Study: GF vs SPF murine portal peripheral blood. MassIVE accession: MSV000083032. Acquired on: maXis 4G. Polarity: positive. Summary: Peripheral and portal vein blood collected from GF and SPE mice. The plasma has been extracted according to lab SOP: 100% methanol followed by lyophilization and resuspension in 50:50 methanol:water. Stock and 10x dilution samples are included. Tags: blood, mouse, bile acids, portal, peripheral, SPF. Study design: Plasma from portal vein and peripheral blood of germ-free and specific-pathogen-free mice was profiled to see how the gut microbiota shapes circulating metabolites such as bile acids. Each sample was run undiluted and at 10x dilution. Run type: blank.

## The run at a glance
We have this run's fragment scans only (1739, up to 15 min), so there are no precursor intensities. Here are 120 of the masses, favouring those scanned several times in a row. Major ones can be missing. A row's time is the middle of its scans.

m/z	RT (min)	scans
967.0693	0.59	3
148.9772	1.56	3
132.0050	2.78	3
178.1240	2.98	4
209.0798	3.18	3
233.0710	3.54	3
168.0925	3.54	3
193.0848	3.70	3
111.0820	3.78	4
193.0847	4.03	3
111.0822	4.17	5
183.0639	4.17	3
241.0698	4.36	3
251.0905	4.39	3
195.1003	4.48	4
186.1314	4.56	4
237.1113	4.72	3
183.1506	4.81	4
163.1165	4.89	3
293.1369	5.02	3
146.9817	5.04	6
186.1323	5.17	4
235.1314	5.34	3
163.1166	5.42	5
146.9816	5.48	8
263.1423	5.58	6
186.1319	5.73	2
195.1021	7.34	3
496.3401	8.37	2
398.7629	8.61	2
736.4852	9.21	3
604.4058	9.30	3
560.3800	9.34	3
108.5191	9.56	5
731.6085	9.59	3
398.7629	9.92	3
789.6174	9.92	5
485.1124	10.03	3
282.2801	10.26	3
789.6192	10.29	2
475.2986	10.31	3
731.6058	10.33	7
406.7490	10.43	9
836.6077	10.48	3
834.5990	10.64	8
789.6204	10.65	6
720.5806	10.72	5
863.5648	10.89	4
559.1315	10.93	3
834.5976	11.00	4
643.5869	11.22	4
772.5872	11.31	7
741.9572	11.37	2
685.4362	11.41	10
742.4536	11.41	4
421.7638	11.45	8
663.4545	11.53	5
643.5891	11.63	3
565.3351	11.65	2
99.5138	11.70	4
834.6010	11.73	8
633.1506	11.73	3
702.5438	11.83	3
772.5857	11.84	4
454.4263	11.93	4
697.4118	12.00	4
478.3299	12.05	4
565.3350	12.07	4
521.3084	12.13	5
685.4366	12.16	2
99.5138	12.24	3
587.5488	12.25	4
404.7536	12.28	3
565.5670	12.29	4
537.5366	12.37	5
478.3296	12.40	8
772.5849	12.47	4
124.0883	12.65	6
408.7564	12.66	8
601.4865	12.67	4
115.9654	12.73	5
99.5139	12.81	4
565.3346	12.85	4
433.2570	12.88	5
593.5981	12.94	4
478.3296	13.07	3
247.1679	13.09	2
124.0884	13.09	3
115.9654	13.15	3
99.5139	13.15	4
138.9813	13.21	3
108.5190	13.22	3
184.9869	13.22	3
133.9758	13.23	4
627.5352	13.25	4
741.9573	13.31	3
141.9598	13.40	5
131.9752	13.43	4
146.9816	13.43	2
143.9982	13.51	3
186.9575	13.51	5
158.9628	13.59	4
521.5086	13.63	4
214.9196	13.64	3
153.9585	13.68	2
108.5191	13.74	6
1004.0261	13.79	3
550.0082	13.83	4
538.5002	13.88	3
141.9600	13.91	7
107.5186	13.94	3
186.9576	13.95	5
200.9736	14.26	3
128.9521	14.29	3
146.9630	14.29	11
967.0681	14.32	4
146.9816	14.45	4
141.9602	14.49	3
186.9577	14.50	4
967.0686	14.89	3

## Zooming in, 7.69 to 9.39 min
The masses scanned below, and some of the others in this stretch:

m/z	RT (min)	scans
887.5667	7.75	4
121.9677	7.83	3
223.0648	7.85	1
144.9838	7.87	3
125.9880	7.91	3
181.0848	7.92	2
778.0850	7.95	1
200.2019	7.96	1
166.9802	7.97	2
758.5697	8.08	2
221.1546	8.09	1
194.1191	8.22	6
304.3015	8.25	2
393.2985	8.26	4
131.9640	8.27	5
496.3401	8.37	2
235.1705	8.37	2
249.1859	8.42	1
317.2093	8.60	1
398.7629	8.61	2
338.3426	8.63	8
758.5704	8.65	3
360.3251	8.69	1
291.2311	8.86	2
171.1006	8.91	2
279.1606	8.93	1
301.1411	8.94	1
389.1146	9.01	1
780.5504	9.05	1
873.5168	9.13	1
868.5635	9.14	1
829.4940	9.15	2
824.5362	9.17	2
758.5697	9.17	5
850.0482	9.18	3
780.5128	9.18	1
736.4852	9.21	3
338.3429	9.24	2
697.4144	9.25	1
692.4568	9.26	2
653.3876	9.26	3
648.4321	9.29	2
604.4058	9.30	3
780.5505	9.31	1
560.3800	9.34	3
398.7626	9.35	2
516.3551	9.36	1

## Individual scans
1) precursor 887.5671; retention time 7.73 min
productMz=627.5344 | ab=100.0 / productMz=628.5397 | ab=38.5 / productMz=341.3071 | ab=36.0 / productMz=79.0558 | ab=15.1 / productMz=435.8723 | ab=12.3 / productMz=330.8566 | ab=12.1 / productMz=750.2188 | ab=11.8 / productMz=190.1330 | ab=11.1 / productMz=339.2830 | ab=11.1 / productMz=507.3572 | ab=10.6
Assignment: Best ion formula, uncertain: C47H84O13P+.

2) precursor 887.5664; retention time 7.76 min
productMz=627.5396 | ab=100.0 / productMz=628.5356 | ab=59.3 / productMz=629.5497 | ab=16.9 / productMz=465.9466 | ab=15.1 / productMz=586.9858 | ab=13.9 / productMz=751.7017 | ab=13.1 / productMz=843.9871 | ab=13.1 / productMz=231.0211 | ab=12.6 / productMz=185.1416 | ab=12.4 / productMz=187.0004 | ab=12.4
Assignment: Probably PI 38:4, C47H83O13P, as [M+H]+. Confidence 0.75.
Peak formulas, by exact mass: 627.5396 = C41H71O4+; 231.0211 = C12H8O3P+; 187.0004 = C3H8O7P+

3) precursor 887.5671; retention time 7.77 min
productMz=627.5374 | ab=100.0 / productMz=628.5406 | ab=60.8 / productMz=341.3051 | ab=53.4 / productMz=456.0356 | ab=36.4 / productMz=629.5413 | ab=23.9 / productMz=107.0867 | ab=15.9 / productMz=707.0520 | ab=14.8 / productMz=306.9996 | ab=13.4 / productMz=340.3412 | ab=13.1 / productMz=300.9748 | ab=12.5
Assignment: C47H84O13P+; most likely C47H83O13P as [M+H]+. No structure assigned. Confidence 0.75. Likely class: Glycerophospholipids.
Peak formulas, by exact mass: 627.5374 = C41H71O4+; 341.3051 = C21H41O3+; 300.9748 = C10H6O9P+; 107.0867 = C8H11+

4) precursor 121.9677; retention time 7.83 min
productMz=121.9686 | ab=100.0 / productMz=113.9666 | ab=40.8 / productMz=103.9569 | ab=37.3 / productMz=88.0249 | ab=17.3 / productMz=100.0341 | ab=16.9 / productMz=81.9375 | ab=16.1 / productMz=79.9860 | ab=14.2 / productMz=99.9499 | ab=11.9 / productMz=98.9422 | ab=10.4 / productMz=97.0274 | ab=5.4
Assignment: Reads as inorganic or metal-containing ion. Confidence 0.80.

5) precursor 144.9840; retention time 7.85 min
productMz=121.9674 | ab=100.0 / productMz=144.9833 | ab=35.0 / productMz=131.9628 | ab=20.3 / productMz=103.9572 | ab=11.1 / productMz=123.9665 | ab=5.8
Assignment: Reads as chromium adduct ion (CrC2H7NO3+). This scan alone may not settle the call. Confidence 0.77.

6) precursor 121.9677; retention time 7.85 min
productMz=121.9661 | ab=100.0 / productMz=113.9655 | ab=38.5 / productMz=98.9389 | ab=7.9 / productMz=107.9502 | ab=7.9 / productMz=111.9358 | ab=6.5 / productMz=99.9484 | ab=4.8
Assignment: Reads as inorganic or metal-containing ion. Confidence 0.65.

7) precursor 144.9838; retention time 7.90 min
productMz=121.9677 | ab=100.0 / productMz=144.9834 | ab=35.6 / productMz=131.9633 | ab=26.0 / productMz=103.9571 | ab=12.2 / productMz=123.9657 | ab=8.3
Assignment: Best ion formula, uncertain: C5H2N2NaS+. The call may need more than this one scan. Much of the strong signal is not assigned to this ion.

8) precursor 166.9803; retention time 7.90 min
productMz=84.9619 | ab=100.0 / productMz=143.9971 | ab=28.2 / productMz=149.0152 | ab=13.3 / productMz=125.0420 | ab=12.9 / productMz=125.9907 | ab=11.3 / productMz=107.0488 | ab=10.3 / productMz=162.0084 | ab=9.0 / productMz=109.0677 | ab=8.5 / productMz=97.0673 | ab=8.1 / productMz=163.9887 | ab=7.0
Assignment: Reads as iron adduct ion (FeC6H7O2+). This scan alone may not settle the call. Confidence 0.84.

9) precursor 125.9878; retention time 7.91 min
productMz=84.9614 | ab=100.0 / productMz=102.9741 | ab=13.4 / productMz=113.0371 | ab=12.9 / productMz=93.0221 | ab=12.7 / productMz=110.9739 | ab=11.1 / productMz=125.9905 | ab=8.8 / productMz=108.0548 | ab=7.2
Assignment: Reads as inorganic or metal-containing ion. This scan alone may not settle the call. Confidence 0.75.

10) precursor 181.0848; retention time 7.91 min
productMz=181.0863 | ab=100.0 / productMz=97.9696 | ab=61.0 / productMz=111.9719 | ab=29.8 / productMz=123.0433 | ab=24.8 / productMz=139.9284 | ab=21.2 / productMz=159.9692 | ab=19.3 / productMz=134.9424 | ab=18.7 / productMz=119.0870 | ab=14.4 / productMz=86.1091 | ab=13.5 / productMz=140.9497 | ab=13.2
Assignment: Best ion formula, uncertain: C10H13O3+. The call may need more than this one scan. Much of the strong signal is not assigned to this ion.

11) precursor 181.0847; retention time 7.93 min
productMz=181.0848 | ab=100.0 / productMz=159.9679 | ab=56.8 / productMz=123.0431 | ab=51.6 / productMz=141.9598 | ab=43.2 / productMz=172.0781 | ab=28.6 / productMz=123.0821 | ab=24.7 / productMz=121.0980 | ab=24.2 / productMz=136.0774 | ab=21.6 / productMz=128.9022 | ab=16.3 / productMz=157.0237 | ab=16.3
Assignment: Formula: undetermined. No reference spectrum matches.

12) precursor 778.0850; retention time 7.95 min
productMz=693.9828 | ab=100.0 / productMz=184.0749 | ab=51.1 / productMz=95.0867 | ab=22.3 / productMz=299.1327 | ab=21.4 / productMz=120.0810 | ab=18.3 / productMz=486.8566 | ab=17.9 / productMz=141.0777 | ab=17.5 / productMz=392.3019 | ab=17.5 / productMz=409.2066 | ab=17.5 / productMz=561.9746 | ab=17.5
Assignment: Formula: undetermined. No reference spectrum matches.

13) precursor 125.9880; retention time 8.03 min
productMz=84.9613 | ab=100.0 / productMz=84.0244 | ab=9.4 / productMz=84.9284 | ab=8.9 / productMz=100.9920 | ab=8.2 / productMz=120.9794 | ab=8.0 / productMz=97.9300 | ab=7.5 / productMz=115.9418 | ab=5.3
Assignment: Reads as inorganic or metal-containing ion. Confidence 0.80.

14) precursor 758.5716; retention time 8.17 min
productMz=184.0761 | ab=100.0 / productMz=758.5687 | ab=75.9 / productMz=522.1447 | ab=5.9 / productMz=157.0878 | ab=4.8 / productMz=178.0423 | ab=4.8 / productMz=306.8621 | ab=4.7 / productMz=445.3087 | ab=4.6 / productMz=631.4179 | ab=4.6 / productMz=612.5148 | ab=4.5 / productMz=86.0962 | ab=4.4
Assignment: [M+H]+ of PC 34:2, C42H80NO8P (rule-based lipid annotation).
Peak formulas, by exact mass: 758.5687 = precursor; 612.5148 = C36H71NO4P+ loss of C6H10O4; 445.3087 = C24H46O5P+; 184.0761 = C12H10NO+; 157.0878 = C8H13O3+; 86.0962 = C5H12N+

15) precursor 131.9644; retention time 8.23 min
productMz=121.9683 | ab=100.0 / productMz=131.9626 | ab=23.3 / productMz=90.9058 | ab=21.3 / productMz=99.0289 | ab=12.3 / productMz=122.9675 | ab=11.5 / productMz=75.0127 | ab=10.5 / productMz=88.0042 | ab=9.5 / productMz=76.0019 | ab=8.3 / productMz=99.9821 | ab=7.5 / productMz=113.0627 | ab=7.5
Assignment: Reads as inorganic or metal-containing ion. This scan alone may not settle the call. Confidence 0.76.

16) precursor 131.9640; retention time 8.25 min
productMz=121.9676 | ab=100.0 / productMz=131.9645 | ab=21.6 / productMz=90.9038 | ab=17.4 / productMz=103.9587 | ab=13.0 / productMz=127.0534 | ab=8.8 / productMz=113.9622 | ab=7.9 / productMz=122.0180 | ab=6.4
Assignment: Reads as inorganic or metal-containing ion. Confidence 0.80.

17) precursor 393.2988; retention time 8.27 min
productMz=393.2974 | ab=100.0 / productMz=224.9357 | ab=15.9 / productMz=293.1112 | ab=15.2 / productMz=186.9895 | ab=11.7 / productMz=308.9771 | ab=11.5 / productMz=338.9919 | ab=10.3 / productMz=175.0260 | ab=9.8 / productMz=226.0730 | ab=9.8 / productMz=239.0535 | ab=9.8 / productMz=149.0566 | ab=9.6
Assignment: Best ion formula, uncertain: C22H42NaO4+. Another ion of the same compound would help confirm this.

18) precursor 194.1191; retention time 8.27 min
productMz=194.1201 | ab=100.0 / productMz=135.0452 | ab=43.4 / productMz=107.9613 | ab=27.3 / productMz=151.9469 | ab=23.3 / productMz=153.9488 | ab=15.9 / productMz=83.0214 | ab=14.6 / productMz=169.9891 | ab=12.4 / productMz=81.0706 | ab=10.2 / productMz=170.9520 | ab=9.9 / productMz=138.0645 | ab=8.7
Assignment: Mass differences fit C3H9N to 135.0452. Formula: undetermined. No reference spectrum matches.

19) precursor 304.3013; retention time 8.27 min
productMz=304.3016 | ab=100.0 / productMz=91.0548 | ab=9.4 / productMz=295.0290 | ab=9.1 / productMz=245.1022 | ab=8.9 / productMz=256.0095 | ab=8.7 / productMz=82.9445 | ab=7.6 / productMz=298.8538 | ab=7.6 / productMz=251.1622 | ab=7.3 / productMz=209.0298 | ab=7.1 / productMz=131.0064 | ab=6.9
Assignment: Ion formula C21H38N+; adduct and structure open. This scan alone may not settle the call.

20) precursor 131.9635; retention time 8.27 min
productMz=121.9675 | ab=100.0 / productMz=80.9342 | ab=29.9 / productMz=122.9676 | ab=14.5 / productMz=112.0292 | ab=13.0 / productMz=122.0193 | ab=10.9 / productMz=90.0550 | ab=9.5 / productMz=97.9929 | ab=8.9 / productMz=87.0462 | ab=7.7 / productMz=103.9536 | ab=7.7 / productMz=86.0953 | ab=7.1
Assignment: Reads as inorganic or metal-containing ion. This scan alone may not settle the call. Confidence 0.78.

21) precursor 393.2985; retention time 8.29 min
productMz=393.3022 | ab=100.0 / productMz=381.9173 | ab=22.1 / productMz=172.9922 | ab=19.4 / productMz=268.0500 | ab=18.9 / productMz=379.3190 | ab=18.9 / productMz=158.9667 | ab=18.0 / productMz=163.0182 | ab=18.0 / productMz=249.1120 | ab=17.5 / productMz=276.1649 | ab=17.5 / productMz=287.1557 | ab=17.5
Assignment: Best ion formula, uncertain: C22H42NaO4+. Another ion of the same compound would help confirm this. Much of the strong signal is not assigned to this ion.

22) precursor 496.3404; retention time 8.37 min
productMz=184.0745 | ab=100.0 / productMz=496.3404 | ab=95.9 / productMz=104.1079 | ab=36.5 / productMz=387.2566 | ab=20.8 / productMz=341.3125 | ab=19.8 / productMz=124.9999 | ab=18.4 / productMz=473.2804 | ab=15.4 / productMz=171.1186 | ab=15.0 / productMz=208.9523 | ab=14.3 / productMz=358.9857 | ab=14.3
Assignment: Lipid: LPC 16:0 (C24H50NO7P, [M+H]+).
Peak formulas, by exact mass: 496.3404 = precursor; 184.0745 = C5H15NO4P+; 171.1186 = C13H15+; 124.9999 = C2H6O4P+; 104.1079 = C5H14NO+

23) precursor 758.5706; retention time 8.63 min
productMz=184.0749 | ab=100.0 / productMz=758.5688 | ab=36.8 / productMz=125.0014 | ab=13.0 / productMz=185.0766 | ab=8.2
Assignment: [M+H]+ of PC 34:2, C42H80NO8P (rule-based lipid annotation).
Peak formulas, by exact mass: 758.5688 = precursor; 184.0749 = C5H15NO4P+; 125.0014 = C2H6O4P+

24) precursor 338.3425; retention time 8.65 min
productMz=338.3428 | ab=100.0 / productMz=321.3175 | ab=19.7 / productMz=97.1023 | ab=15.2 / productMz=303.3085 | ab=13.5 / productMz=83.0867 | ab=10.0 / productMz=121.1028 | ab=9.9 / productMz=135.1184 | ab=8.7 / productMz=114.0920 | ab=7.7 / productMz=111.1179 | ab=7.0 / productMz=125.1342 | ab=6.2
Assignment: C22H44NO+; most likely C22H43NO as [M+H]+. No structure assigned. Confidence 0.95. Likely class: Fatty Acyls.
Peak formulas, by exact mass: 338.3428 = precursor; 321.3175 = C22H41O+ loss of NH3; 135.1184 = C10H15+; 125.1342 = C9H17+; 121.1028 = C9H13+; 114.0920 = C6H12NO+; 111.1179 = C8H15+; 97.1023 = C7H13+; 83.0867 = C6H11+

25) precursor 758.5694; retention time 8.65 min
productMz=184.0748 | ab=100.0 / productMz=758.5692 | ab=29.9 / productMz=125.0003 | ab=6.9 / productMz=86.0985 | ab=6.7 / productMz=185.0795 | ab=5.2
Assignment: Level 3: PC 34:2 | C42H80NO8P | [M+H]+.
Peak formulas, by exact mass: 758.5692 = precursor; 184.0748 = C5H15NO4P+; 125.0003 = C2H6O4P+

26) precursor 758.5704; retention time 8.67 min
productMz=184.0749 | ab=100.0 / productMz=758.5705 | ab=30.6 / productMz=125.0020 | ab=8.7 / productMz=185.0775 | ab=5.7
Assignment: [M+H]+ of PC 34:2, C42H80NO8P (rule-based lipid annotation).
Peak formulas, by exact mass: 758.5705 = precursor; 184.0749 = C5H15NO4P+

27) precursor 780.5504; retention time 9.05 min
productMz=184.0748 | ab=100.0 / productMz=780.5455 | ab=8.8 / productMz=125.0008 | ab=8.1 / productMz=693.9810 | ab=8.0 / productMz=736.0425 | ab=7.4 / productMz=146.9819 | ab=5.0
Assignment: Ion formula C42H80NNaO8P+; adduct and structure open. Confidence 0.96. Likely class: Glycerophospholipids. Another ion of the same compound would help confirm this.
Peak formulas, by exact mass: 146.9819 = C2H5NaO4P+

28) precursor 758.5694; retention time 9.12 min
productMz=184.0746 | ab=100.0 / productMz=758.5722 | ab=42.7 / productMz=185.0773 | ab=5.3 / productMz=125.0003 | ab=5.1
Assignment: Level 3: PC 34:2 | C42H80NO8P | [M+H]+.
Peak formulas, by exact mass: 758.5722 = precursor; 184.0746 = C5H15NO4P+; 125.0003 = C2H6O4P+

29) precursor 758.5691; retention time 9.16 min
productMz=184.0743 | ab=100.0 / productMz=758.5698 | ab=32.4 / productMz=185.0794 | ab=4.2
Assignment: PC 34:2, C42H80NO8P, [M+H]+; phosphatidylcholine by its class-specific fragments.
Peak formulas, by exact mass: 758.5698 = precursor; 184.0743 = C5H15NO4P+

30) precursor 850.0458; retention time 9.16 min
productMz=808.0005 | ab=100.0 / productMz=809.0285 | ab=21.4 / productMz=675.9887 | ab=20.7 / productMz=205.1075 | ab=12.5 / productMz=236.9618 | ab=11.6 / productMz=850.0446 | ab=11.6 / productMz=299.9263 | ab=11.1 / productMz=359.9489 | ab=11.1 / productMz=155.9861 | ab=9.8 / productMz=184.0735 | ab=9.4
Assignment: Mass differences fit C3H6 to 808.0005. Formula: undetermined. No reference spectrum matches.

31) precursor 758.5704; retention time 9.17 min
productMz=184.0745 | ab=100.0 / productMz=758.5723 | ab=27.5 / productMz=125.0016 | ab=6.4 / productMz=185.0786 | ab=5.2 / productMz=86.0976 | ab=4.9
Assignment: Lipid: PC 34:2 (C42H80NO8P, [M+H]+). Only the total of carbons and double bonds is known.
Peak formulas, by exact mass: 758.5723 = precursor; 184.0745 = C5H15NO4P+; 86.0976 = C5H12N+

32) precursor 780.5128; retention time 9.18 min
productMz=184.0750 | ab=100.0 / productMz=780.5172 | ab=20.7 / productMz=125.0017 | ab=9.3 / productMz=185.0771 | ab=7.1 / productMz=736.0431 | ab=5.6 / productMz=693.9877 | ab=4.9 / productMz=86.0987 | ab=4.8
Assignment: Best ion formula, uncertain: C43H75NO9P+.
Peak formulas, by exact mass: 780.5172 = precursor; 184.0750 = C5H15NO4P+

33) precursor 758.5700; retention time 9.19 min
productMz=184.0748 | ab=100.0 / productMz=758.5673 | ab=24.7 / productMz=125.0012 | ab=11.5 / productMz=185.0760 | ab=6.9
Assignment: Lipid: PC 34:2 (C42H80NO8P, [M+H]+).
Peak formulas, by exact mass: 758.5673 = precursor; 184.0748 = C5H15NO4P+; 125.0012 = C2H6O4P+

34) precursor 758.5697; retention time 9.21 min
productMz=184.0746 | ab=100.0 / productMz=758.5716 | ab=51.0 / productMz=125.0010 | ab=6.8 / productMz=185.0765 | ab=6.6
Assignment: PC 34:2, C42H80NO8P, [M+H]+; phosphatidylcholine by its class-specific fragments. Sum composition; the individual chains are not resolved.
Peak formulas, by exact mass: 758.5716 = precursor; 184.0746 = C5H15NO4P+; 125.0010 = C2H6O4P+

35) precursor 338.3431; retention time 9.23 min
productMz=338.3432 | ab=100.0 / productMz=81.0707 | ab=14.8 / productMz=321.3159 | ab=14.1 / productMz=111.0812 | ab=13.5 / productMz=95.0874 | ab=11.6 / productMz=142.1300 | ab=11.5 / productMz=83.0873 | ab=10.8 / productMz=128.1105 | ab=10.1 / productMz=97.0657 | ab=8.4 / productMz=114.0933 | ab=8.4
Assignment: Ion formula C22H44NO+; adduct and structure open. This scan alone may not settle the call.

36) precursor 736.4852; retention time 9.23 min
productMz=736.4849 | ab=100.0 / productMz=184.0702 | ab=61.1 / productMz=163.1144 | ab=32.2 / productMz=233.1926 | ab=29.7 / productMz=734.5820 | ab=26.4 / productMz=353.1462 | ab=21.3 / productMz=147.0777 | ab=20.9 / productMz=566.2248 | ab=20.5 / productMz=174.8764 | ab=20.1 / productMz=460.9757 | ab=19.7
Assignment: Formula: undetermined. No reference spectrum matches.

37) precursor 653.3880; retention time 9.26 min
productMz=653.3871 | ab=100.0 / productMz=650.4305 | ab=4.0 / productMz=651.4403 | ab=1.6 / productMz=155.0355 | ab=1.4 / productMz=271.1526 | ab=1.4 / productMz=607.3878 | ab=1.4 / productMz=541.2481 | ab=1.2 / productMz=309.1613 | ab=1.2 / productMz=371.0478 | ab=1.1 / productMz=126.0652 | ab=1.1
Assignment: Mass differences fit CH2O2 to 607.3878. Formula: undetermined. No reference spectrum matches.

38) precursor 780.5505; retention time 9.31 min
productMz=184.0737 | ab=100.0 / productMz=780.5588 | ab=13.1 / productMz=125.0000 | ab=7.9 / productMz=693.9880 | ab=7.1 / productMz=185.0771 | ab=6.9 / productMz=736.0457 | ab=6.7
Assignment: PC 36:5, C44H78NO8P, [M+H]+; phosphatidylcholine by its class-specific fragments.
Peak formulas, by exact mass: 780.5588 = precursor; 184.0737 = C5H15NO4P+; 125.0000 = C2H6O4P+

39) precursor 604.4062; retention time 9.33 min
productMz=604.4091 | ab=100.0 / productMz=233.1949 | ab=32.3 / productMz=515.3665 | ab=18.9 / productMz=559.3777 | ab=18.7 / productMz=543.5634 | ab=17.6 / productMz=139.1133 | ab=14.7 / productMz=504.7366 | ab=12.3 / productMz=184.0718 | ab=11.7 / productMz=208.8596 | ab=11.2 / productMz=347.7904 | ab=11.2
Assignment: Formula: undetermined. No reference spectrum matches.

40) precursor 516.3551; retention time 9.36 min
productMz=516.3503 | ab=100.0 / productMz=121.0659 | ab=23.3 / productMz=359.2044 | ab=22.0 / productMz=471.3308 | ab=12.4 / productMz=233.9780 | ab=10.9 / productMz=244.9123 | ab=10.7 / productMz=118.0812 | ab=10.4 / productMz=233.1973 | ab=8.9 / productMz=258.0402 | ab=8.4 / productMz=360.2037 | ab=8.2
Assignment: Formula: undetermined. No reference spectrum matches.

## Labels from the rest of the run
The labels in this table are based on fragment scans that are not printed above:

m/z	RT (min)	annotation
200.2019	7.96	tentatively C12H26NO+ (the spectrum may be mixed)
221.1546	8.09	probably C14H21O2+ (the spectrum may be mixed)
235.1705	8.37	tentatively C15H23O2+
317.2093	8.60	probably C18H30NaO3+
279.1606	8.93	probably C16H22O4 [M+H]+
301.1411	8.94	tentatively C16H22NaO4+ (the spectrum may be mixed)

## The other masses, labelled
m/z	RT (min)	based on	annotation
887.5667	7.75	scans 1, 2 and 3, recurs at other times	likely PI 38:4, C47H83O13P [M+H]+ (perhaps background, or a peak's tail)
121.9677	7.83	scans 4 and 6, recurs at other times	probably an inorganic or metal-containing ion (perhaps background, or a peak's tail)
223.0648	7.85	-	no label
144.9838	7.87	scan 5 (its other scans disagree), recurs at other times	probably a chromium adduct ion (perhaps background, or a peak's tail)
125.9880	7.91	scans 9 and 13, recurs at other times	probably an inorganic or metal-containing ion (perhaps background, or a peak's tail)
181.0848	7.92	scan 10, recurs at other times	tentatively C10H13O3+ (the spectrum may be mixed) (perhaps background, or a peak's tail)
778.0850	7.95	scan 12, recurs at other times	no label (perhaps background, or a peak's tail)
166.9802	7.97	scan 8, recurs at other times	probably an iron adduct ion (perhaps background, or a peak's tail)
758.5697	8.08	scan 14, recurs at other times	PC 34:2, C42H80NO8P [M+H]+ (perhaps background, or a peak's tail)
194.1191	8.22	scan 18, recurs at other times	no label (perhaps background, or a peak's tail)
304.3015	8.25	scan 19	probably C21H38N+
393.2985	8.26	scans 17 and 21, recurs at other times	tentatively C22H42NaO4+ (perhaps background, or a peak's tail)
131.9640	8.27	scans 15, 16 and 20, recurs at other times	probably an inorganic or metal-containing ion (perhaps background, or a peak's tail)
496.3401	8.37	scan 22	LPC 16:0, C24H50NO7P [M+H]+
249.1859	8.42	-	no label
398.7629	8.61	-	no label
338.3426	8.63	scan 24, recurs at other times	probably C22H43NO [M+H]+ (perhaps background, or a peak's tail)
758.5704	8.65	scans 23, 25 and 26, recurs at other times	PC 34:2, C42H80NO8P [M+H]+ (perhaps background, or a peak's tail)
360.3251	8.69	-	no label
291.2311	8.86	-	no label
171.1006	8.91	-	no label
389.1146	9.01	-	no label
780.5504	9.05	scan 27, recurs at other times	probably C42H80NNaO8P+ (perhaps background, or a peak's tail)
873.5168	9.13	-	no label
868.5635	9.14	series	likely an ethoxylated polymer, one of a series 44.026 Da apart in neutral mass
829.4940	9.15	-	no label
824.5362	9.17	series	likely an ethoxylated polymer, one of a series 44.026 Da apart in neutral mass
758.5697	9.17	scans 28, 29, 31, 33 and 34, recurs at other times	PC 34:2, C42H80NO8P [M+H]+ (perhaps background, or a peak's tail)
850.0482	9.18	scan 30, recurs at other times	no label (perhaps background, or a peak's tail)
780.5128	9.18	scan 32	tentatively C43H75NO9P+, in a PEG-type series, so probably a contaminant
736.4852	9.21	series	likely an ethoxylated polymer, one of a series 44.026 Da apart in neutral mass
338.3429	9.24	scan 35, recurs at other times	probably C22H44NO+ (perhaps background, or a peak's tail)
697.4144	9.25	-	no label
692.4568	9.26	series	likely an ethoxylated polymer, one of a series 44.026 Da apart in neutral mass
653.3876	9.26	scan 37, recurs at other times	no label (perhaps background, or a peak's tail)
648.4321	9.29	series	likely an ethoxylated polymer, one of a series 44.026 Da apart in neutral mass
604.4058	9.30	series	likely an ethoxylated polymer, one of a series 44.026 Da apart in neutral mass
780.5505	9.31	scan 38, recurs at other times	PC 36:5, C44H78NO8P [M+H]+ (perhaps background, or a peak's tail)
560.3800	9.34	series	likely an ethoxylated polymer, one of a series 44.026 Da apart in neutral mass
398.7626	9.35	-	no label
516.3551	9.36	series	likely an ethoxylated polymer, one of a series 44.026 Da apart in neutral mass